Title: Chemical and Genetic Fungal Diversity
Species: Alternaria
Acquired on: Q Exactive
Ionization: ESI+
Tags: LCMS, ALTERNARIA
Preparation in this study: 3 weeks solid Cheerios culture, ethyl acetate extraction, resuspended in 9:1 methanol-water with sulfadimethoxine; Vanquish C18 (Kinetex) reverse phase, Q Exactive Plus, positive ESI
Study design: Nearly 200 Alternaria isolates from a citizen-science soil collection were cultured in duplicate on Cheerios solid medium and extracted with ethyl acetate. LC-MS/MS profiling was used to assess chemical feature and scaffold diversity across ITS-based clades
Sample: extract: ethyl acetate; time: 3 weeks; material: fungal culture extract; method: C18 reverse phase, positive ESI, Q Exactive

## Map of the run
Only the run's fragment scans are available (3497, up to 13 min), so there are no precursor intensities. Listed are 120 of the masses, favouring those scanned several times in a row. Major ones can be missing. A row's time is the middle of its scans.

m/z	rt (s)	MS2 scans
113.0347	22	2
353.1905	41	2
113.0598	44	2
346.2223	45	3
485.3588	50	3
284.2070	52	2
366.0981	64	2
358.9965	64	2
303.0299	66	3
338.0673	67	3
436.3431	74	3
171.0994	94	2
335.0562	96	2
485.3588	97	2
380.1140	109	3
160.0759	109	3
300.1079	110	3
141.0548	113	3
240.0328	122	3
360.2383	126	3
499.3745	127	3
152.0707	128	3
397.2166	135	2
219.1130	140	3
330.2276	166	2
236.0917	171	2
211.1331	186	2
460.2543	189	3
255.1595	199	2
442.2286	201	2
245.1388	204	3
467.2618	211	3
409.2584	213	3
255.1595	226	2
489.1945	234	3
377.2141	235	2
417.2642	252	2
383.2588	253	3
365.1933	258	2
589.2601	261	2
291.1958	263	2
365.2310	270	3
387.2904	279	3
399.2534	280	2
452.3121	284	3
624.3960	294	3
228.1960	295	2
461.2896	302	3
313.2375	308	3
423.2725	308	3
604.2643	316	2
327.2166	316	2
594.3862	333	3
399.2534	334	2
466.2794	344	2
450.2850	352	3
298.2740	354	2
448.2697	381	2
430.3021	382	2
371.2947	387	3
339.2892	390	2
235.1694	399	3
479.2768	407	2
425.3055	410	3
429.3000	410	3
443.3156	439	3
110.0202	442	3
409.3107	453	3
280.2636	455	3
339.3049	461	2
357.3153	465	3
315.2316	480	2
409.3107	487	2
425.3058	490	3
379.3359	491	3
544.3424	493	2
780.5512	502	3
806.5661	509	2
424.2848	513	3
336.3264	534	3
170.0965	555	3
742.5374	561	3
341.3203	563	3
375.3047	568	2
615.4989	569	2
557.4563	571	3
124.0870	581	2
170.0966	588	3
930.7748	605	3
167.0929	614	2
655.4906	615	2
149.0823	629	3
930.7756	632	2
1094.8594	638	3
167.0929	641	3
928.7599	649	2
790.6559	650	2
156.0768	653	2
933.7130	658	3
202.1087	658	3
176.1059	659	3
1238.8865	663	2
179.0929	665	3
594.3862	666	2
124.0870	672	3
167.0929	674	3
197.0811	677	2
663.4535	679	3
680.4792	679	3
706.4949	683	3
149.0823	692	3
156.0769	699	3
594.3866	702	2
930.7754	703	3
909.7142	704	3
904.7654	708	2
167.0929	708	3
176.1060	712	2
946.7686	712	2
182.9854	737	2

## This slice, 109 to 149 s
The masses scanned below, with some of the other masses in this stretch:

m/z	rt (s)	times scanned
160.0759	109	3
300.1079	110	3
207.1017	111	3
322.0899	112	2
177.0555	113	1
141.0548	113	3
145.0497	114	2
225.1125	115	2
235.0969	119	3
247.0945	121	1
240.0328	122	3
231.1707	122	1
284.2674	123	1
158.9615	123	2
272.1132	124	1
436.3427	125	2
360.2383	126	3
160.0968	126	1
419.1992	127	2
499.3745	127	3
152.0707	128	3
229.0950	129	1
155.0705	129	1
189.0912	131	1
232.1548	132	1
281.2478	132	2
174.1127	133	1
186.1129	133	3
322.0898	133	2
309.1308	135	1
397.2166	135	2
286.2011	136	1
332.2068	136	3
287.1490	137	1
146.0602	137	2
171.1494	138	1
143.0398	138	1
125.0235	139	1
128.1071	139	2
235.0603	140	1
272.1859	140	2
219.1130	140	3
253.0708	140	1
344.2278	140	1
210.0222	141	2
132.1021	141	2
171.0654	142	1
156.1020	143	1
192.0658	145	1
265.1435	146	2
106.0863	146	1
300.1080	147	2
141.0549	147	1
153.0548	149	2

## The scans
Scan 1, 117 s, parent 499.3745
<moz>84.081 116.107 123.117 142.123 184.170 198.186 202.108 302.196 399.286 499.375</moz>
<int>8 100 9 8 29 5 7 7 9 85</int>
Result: C27H51N2O6+; most likely C27H50N2O6 as [M+H]+. No structure assigned. (p = 0.94).
Peaks: 84.081 C5H10N+; 116.107 C6H14NO+; 142.123 C8H16NO+; 184.170 C11H22NO+; 198.186 C12H24NO+; 202.108 C9H16NO4+; 302.196 C15H28NO5+ (C12H23NO lost); 399.286 C21H39N2O5+ (C6H12O lost); 499.375 C27H51N2O6+ (precursor)

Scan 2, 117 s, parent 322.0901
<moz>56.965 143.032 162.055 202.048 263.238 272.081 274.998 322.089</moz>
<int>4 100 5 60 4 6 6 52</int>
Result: C13H17NNaO7+; most likely C13H17NO7 as [M+Na]+. No structure assigned. (p = 0.95).
Candidates for C13H17NO7 [M+Na]+, with the chance of each: O=CC(Nc1ccc(C(=O)O)cc1)C(O)C(O)C(O)CO (in silico): 0.16; N-(4-carboxyphenyl)hexopyranosylamine, O=C(O)c1ccc(NC2OC(CO)C(O)C(O)C2O)cc1: 0.06; O=C(O)c1cccc(NC2OC(CO)C(O)C(O)C2O)c1: 0.05; something else: 0.73
Peaks: 143.032 C4H8NaO4+ (C9H9NO3 lost); 162.055 C9H8NO2+ (C4H9NaO5 lost); 202.048 C9H9NNaO3+ (C4H8O4 lost); 322.089 C13H17NNaO7+ (precursor)

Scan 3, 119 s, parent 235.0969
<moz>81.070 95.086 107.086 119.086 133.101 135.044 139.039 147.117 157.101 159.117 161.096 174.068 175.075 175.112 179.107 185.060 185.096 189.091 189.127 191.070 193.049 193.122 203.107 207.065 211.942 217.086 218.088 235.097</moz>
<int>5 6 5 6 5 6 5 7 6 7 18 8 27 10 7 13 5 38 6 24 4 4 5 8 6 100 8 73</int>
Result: C13H15O4+; most likely C13H14O4 as [M+H]+. No structure assigned. (p = 0.82).
Peaks: 81.070 C6H9+ (C7H6O4 lost); 95.086 C7H11+ (C6H4O4 lost); 107.086 C8H11+ (C5H4O4 lost); 119.086 C9H11+ (C4H4O4 lost); 135.044 C8H7O2+ (C5H8O2 lost); 139.039 C7H7O3+ (C6H8O lost); 147.117 C11H15+ (C2O4 lost); 157.101 C12H13+ (CH2O4 lost); 161.096 C11H13O+ (C2H2O3 lost); 175.075 C11H11O2+ (C2H4O2 lost); 179.107 C11H15O2+ (C2O2 lost); 185.060 C12H9O2+; 189.091 C12H13O2+ (CH2O2 lost); 191.070 C11H11O3+ (C2H4O lost); 193.049 C10H9O4+ (C3H6 lost); 207.065 C11H11O4+ (C2H4 lost); 217.086 C13H13O3+ (H2O lost); 235.097 C13H15O4+ (precursor)

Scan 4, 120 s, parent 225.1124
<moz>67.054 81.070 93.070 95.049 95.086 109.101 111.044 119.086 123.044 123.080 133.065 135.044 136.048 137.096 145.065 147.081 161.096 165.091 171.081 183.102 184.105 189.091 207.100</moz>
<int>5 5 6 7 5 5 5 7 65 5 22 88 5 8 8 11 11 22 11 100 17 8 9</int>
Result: The ion is C12H17O4+. (p = 1.00).
Peaks: 67.054 C5H7+ (C7H10O4 lost); 81.070 C6H9+ (C6H8O4 lost); 93.070 C7H9+ (C5H8O4 lost); 95.049 C6H7O+ (C6H10O3 lost); 95.086 C7H11+ (C5H6O4 lost); 109.101 C8H13+ (C4H4O4 lost); 111.044 C6H7O2+ (C6H10O2 lost); 119.086 C9H11+ (C3H6O4 lost); 123.044 C7H7O2+ (C5H10O2 lost); 123.080 C8H11O+ (C4H6O3 lost); 133.065 C9H9O+ (C3H8O3 lost); 135.044 C8H7O2+ (C4H10O2 lost); 137.096 C9H13O+ (C3H4O3 lost); 145.065 C10H9O+; 147.081 C10H11O+ (C2H6O3 lost); 161.096 C11H13O+ (CH2O2 + H2O lost); 165.091 C10H13O2+ (C2H4O2 lost); 171.081 C12H11O+ (3 H2O lost); 183.102 C10H15O3+ (C2H2O lost); 189.091 C12H13O2+ (2 H2O lost)

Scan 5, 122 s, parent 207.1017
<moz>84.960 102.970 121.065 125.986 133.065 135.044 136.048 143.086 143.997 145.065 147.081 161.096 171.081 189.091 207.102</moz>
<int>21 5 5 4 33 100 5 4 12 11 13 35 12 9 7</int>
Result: The ion is C12H15O3+. (p = 0.99).
Peaks: 121.065 C8H9O+ (C4H6O2 lost); 133.065 C9H9O+ (C3H6O2 lost); 135.044 C8H7O2+ (C4H8O lost); 143.086 C11H11+ (CH2O2 + H2O lost); 145.065 C10H9O+ (C2H6O2 lost); 147.081 C10H11O+ (C2H4O2 lost); 161.096 C11H13O+ (CH2O2 lost); 171.081 C12H11O+ (2 H2O lost); 189.091 C12H13O2+ (H2O lost); 207.102 C12H15O3+ (precursor)

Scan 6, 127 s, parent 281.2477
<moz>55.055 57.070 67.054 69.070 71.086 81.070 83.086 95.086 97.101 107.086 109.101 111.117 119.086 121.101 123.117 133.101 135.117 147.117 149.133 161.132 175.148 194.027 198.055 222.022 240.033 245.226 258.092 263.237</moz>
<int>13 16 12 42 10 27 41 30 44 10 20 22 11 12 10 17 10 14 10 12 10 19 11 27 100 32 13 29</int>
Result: The ion is C18H33O2+. (p = 1.00).
Peaks: 55.055 C4H7+; 57.070 C4H9+; 67.054 C5H7+; 69.070 C5H9+; 71.086 C5H11+; 81.070 C6H9+; 83.086 C6H11+ (C12H22O2 lost); 95.086 C7H11+ (C11H22O2 lost); 97.101 C7H13+ (C11H20O2 lost); 107.086 C8H11+ (C10H22O2 lost); 109.101 C8H13+ (C10H20O2 lost); 111.117 C8H15+ (C10H18O2 lost); 119.086 C9H11+; 135.117 C10H15+ (C8H18O2 lost); 147.117 C11H15+; 149.133 C11H17+ (C7H16O2 lost); 245.226 C18H29+ (2 H2O lost); 263.237 C18H31O+ (H2O lost)

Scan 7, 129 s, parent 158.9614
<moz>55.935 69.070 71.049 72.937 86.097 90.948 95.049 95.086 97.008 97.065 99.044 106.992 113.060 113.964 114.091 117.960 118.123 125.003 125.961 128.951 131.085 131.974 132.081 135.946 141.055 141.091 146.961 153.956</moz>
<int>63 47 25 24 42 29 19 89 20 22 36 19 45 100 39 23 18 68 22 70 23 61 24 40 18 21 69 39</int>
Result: Reads as salt cluster ion. (p = 0.97)

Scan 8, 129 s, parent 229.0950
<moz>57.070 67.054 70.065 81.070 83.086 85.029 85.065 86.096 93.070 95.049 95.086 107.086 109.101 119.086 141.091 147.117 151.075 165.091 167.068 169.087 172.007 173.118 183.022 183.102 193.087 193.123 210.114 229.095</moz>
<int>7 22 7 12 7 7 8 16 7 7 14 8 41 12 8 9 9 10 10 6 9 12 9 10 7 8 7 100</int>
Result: By mass alone: 165.091 C10H13O2+, 119.086 C9H11+, 109.101 C8H13+, 107.086 C8H11+, 95.086 C7H11+, 95.049 C6H7O+, 93.070 C7H9+, 86.096 C5H12N+, 85.065 C5H9O+, 85.029 C4H5O2+, 83.086 C6H11+, 81.070 C6H9+, 70.065 C4H8N+, 67.054 C5H7+, 57.070 C4H9+. Commonly read as 86.096 (leucine or isoleucine immonium), 70.065 (proline immonium), though other structures fit.

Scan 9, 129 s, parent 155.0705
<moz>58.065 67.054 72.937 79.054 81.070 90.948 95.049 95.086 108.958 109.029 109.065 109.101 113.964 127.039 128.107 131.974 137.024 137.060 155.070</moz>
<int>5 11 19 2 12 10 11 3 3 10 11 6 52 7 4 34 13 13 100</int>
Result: C8H11O3+; most likely C8H10O3 as [M+H]+. No structure assigned.

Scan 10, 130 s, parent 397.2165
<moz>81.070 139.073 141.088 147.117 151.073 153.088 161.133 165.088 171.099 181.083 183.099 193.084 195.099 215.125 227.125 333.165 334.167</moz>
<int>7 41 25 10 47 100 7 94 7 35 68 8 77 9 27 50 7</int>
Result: By mass alone: 161.133 C12H17+, 147.117 C11H15+, 81.070 C6H9+.

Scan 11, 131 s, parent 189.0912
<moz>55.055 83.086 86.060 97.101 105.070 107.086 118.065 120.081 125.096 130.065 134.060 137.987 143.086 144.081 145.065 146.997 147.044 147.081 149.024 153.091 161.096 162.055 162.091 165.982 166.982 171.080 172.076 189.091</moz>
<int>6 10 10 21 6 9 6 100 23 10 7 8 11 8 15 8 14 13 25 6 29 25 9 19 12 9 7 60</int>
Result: Precursor loses CO to 161.096, C2H2O to 147.081, C3H6 to 147.044, CH2O2 to 143.086. By mass alone: 144.081 C10H10N+, 143.086 C11H11+, 130.065 C9H8N+, 125.096 C8H13O+, 120.081 C8H10N+, 118.065 C8H8N+, 107.086 C8H11+, 105.070 C8H9+, 83.086 C6H11+, 55.055 C4H7+. Commonly read as 120.081 (phenylalanine immonium), though other structures fit.

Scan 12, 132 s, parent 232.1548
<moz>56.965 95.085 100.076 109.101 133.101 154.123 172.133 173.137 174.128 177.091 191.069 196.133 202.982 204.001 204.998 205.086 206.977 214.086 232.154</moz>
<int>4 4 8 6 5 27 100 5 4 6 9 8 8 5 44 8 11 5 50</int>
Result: Best ion formula, uncertain: C11H22NO4+. (p = 0.90).
Peaks: 95.085 C7H11+ (C4H11NO4 lost); 100.076 C5H10NO+ (C6H12O3 lost); 109.101 C8H13+ (C3H9NO4 lost); 154.123 C9H16NO+ (C2H6O3 lost); 172.133 C9H18NO2+ (C2H4O2 lost); 196.133 C11H18NO2+ (2 H2O lost); 232.154 C11H22NO4+ (precursor)

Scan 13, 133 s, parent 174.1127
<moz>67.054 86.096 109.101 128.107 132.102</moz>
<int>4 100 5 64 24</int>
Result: Tentatively N-acetyl-l-leucine, CC(=O)NC(CC(C)C)C(=O)O or a related isomer (C8H15NO3, [M+H]+). (p = 0.64).
Peaks: 67.054 C5H7+ (C3H9NO3 lost); 86.096 C5H12N+ (C3H4O3 lost); 128.107 C7H14NO+ (CH2O2 lost); 132.102 C6H14NO2+ (C2H2O lost)

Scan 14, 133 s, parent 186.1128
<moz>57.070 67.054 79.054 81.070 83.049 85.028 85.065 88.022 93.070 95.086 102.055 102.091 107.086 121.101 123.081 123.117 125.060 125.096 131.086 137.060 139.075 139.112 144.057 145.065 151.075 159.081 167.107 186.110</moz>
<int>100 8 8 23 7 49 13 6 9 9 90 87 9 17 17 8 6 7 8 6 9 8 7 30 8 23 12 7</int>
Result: C9H16NO3+; most likely C9H15NO3 as [M+H]+. No structure assigned. (p = 0.81).
Candidates for C9H15NO3 [M+H]+, with the chance of each: CC(=O)CC(=O)NC(=O)CC(C)C (in silico): 0.07; 2-methyl-N-(3-oxobutanoyl)butanamide, CCC(C)C(=O)NC(=O)CC(C)=O: 0.06; N-(3-oxobutanoyl)pentanamide, CCCCC(=O)NC(=O)CC(C)=O: 0.04; something else: 0.83
Peaks: 57.070 C4H9+ (C5H7NO3 lost); 67.054 C5H7+ (C4H9NO3 lost); 79.054 C6H7+ (C3H9NO3 lost); 81.070 C6H9+ (C3H7NO3 lost); 83.049 C5H7O+ (C4H9NO2 lost); 85.028 C4H5O2+ (C5H11NO lost); 85.065 C5H9O+ (C4H7NO2 lost); 93.070 C7H9+ (C2H7NO3 lost); 95.086 C7H11+ (C2H5NO3 lost); 102.055 C4H8NO2+ (C5H8O lost); 102.091 C5H12NO+ (C4H4O2 lost); 107.086 C8H11+ (CH5NO3 lost); 123.081 C8H11O+ (CH5NO2 lost); 125.060 C7H9O2+ (C2H7NO lost); 125.096 C8H13O+ (CH3NO2 lost); 137.060 C8H9O2+; 139.075 C8H11O2+ (CH5NO lost); 151.075 C9H11O2+ (H2O + NH3 lost)

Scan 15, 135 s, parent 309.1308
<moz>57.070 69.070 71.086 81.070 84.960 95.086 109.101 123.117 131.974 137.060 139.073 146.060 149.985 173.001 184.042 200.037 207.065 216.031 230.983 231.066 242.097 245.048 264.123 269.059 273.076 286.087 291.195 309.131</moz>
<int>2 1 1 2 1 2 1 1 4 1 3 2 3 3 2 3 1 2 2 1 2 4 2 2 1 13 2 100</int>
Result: The ion is C14H22NaO6+. A better scan would help confirm this.

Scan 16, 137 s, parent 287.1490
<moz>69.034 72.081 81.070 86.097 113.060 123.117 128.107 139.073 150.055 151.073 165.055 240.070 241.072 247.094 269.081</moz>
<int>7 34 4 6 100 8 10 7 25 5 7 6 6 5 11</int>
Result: Tentatively C=C(C)C(=O)OCCOCCOCCOC(=O)C(=C)C (C14H22O6, [M+H]+). (p = 0.60).
Candidates for C14H22O6 [M+H]+, with the chance of each: C=C(C)C(=O)OCCOCCOCCOC(=O)C(=C)C: 0.60; something else: 0.40
Peaks: 69.034 C4H5O+; 81.070 C6H9+; 113.060 C6H9O2+ (C8H14O4 lost)

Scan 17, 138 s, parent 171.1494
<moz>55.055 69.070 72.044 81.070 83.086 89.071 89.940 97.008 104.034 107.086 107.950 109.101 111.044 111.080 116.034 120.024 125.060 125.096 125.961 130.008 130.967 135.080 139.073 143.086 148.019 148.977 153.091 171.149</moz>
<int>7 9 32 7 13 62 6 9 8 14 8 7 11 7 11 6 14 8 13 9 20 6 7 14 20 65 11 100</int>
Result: Best ion formula, uncertain: C9H19N2O+.

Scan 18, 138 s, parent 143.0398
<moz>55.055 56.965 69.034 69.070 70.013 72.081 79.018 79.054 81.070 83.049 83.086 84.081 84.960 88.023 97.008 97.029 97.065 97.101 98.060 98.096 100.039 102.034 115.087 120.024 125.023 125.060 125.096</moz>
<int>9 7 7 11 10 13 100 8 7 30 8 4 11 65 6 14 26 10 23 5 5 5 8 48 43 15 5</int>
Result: By mass alone: 98.060 C5H8NO+, 97.065 C6H9O+, 83.049 C5H7O+, 81.070 C6H9+, 79.054 C6H7+, 69.070 C5H9+, 69.034 C4H5O+.

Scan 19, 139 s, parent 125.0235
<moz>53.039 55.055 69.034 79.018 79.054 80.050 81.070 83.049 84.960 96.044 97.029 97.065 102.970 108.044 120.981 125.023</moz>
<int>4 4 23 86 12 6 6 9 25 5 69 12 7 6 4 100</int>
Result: C6H5O3+; most likely C6H4O3 as [M+H]+. No structure assigned. (p = 0.76).
Candidates for C6H4O3 [M+H]+, with the chance of each: 2,5-Furandicarboxaldehyde, O=Cc1ccc(C=O)o1: 0.05; 6-oxopyran-3-carbaldehyde, O=Cc1ccc(=O)oc1: 0.04; 2-(5-oxofuran-2-ylidene)acetaldehyde, O=CC=C1C=CC(=O)O1: 0.04; 7,8-dioxabicyclo[4.2.0]octa-1,3,5-trien-2-ol, Oc1cccc2ooc12: 0.03; something else: 0.84
Peaks: 53.039 C4H5+ (C2O3 lost); 69.034 C4H5O+ (C2O2 lost); 79.018 C5H3O+ (CH2O2 lost); 97.029 C5H5O2+ (CO lost); 125.023 C6H5O3+ (precursor)

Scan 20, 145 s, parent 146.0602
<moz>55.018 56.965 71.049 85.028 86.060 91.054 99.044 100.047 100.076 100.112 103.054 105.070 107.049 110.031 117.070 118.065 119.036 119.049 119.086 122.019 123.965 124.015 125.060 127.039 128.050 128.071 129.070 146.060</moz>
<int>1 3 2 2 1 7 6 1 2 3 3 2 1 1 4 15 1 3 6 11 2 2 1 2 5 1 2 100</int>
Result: Best ion formula, uncertain: C9H8NO+.

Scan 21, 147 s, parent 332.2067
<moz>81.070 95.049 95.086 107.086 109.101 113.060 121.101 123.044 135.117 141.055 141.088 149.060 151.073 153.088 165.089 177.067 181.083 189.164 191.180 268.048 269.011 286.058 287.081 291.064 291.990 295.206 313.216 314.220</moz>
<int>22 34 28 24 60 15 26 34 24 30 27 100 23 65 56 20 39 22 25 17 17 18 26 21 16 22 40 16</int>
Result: C16H30NO6+; most likely C16H26O6 as [M+NH4]+. No structure assigned. (p = 0.75).
Peaks: 81.070 C6H9+; 95.049 C6H7O+; 95.086 C7H11+; 107.086 C8H11+; 109.101 C8H13+; 113.060 C6H9O2+; 123.044 C7H7O2+; 135.117 C10H15+ (C6H15NO6 lost); 141.055 C7H9O3+ (C9H21NO3 lost); 149.060 C9H9O2+; 189.164 C14H21+; 191.180 C14H23+ (C2H7NO6 lost)

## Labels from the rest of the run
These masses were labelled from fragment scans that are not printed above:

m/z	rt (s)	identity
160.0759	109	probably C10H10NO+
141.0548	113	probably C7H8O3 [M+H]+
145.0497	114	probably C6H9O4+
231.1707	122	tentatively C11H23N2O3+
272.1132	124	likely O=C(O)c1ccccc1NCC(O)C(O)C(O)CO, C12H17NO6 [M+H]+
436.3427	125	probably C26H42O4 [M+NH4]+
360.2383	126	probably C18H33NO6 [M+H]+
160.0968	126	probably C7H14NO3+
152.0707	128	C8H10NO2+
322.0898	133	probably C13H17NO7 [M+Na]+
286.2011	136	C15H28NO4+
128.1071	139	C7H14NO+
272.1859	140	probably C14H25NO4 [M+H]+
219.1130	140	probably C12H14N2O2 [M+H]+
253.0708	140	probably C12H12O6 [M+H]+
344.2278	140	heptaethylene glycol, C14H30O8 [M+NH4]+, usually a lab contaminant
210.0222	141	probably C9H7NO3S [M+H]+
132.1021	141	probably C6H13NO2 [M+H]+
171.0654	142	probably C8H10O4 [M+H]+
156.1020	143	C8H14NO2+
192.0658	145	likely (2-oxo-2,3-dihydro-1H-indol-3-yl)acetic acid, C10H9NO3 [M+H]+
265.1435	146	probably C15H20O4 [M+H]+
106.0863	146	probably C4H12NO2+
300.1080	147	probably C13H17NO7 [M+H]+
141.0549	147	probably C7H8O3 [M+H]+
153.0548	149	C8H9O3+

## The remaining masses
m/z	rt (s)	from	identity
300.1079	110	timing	probably [M+H]+ of the molecule that gives 322.0899 (C13H17NO7)
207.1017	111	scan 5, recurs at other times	C12H15O3+ (perhaps background, or a peak's tail)
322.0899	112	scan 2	probably C13H17NO7 [M+Na]+
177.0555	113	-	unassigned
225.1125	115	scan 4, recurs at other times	C12H17O4+ (perhaps background, or a peak's tail)
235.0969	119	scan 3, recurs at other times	probably C13H14O4 [M+H]+ (perhaps background, or a peak's tail)
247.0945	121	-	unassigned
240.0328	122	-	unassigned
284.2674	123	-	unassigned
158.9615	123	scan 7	probably a salt cluster ion
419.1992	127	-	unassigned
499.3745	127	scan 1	probably C27H50N2O6 [M+H]+
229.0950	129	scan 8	unassigned
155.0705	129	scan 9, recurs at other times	probably C8H10O3 [M+H]+ (perhaps background, or a peak's tail)
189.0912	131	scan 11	unassigned
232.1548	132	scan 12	tentatively C11H22NO4+
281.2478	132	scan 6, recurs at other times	C18H33O2+ (perhaps background, or a peak's tail)
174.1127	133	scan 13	tentatively N-acetyl-l-leucine or an isomer, C8H15NO3 [M+H]+
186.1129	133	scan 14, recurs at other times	probably C9H15NO3 [M+H]+ (perhaps background, or a peak's tail)
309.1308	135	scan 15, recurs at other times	probably C14H22NaO6+ (perhaps background, or a peak's tail)
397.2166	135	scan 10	unassigned
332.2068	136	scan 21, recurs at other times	probably C16H26O6 [M+NH4]+ (perhaps background, or a peak's tail)
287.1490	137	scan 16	tentatively C=C(C)C(=O)OCCOCCOCCOC(=O)C(=C)C, C14H22O6 [M+H]+, usually a lab contaminant
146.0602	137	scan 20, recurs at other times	tentatively C9H8NO+ (perhaps background, or a peak's tail)
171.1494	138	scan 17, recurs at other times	tentatively C9H19N2O+ (perhaps background, or a peak's tail)
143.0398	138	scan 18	unassigned
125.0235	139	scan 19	probably C6H4O3 [M+H]+
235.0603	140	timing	probably [M+H-H2O]+ of the molecule that gives 253.0708 (C12H12O6)

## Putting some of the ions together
- At 112 s, 2 masses probably come from one molecule, C13H17NO7: 322.0899 [M+Na]+ and 300.1079 [M+H]+.
- At 140 s, 2 masses probably come from one molecule, C12H12O6: 253.0708 [M+H]+ and 235.0603 [M+H-H2O]+.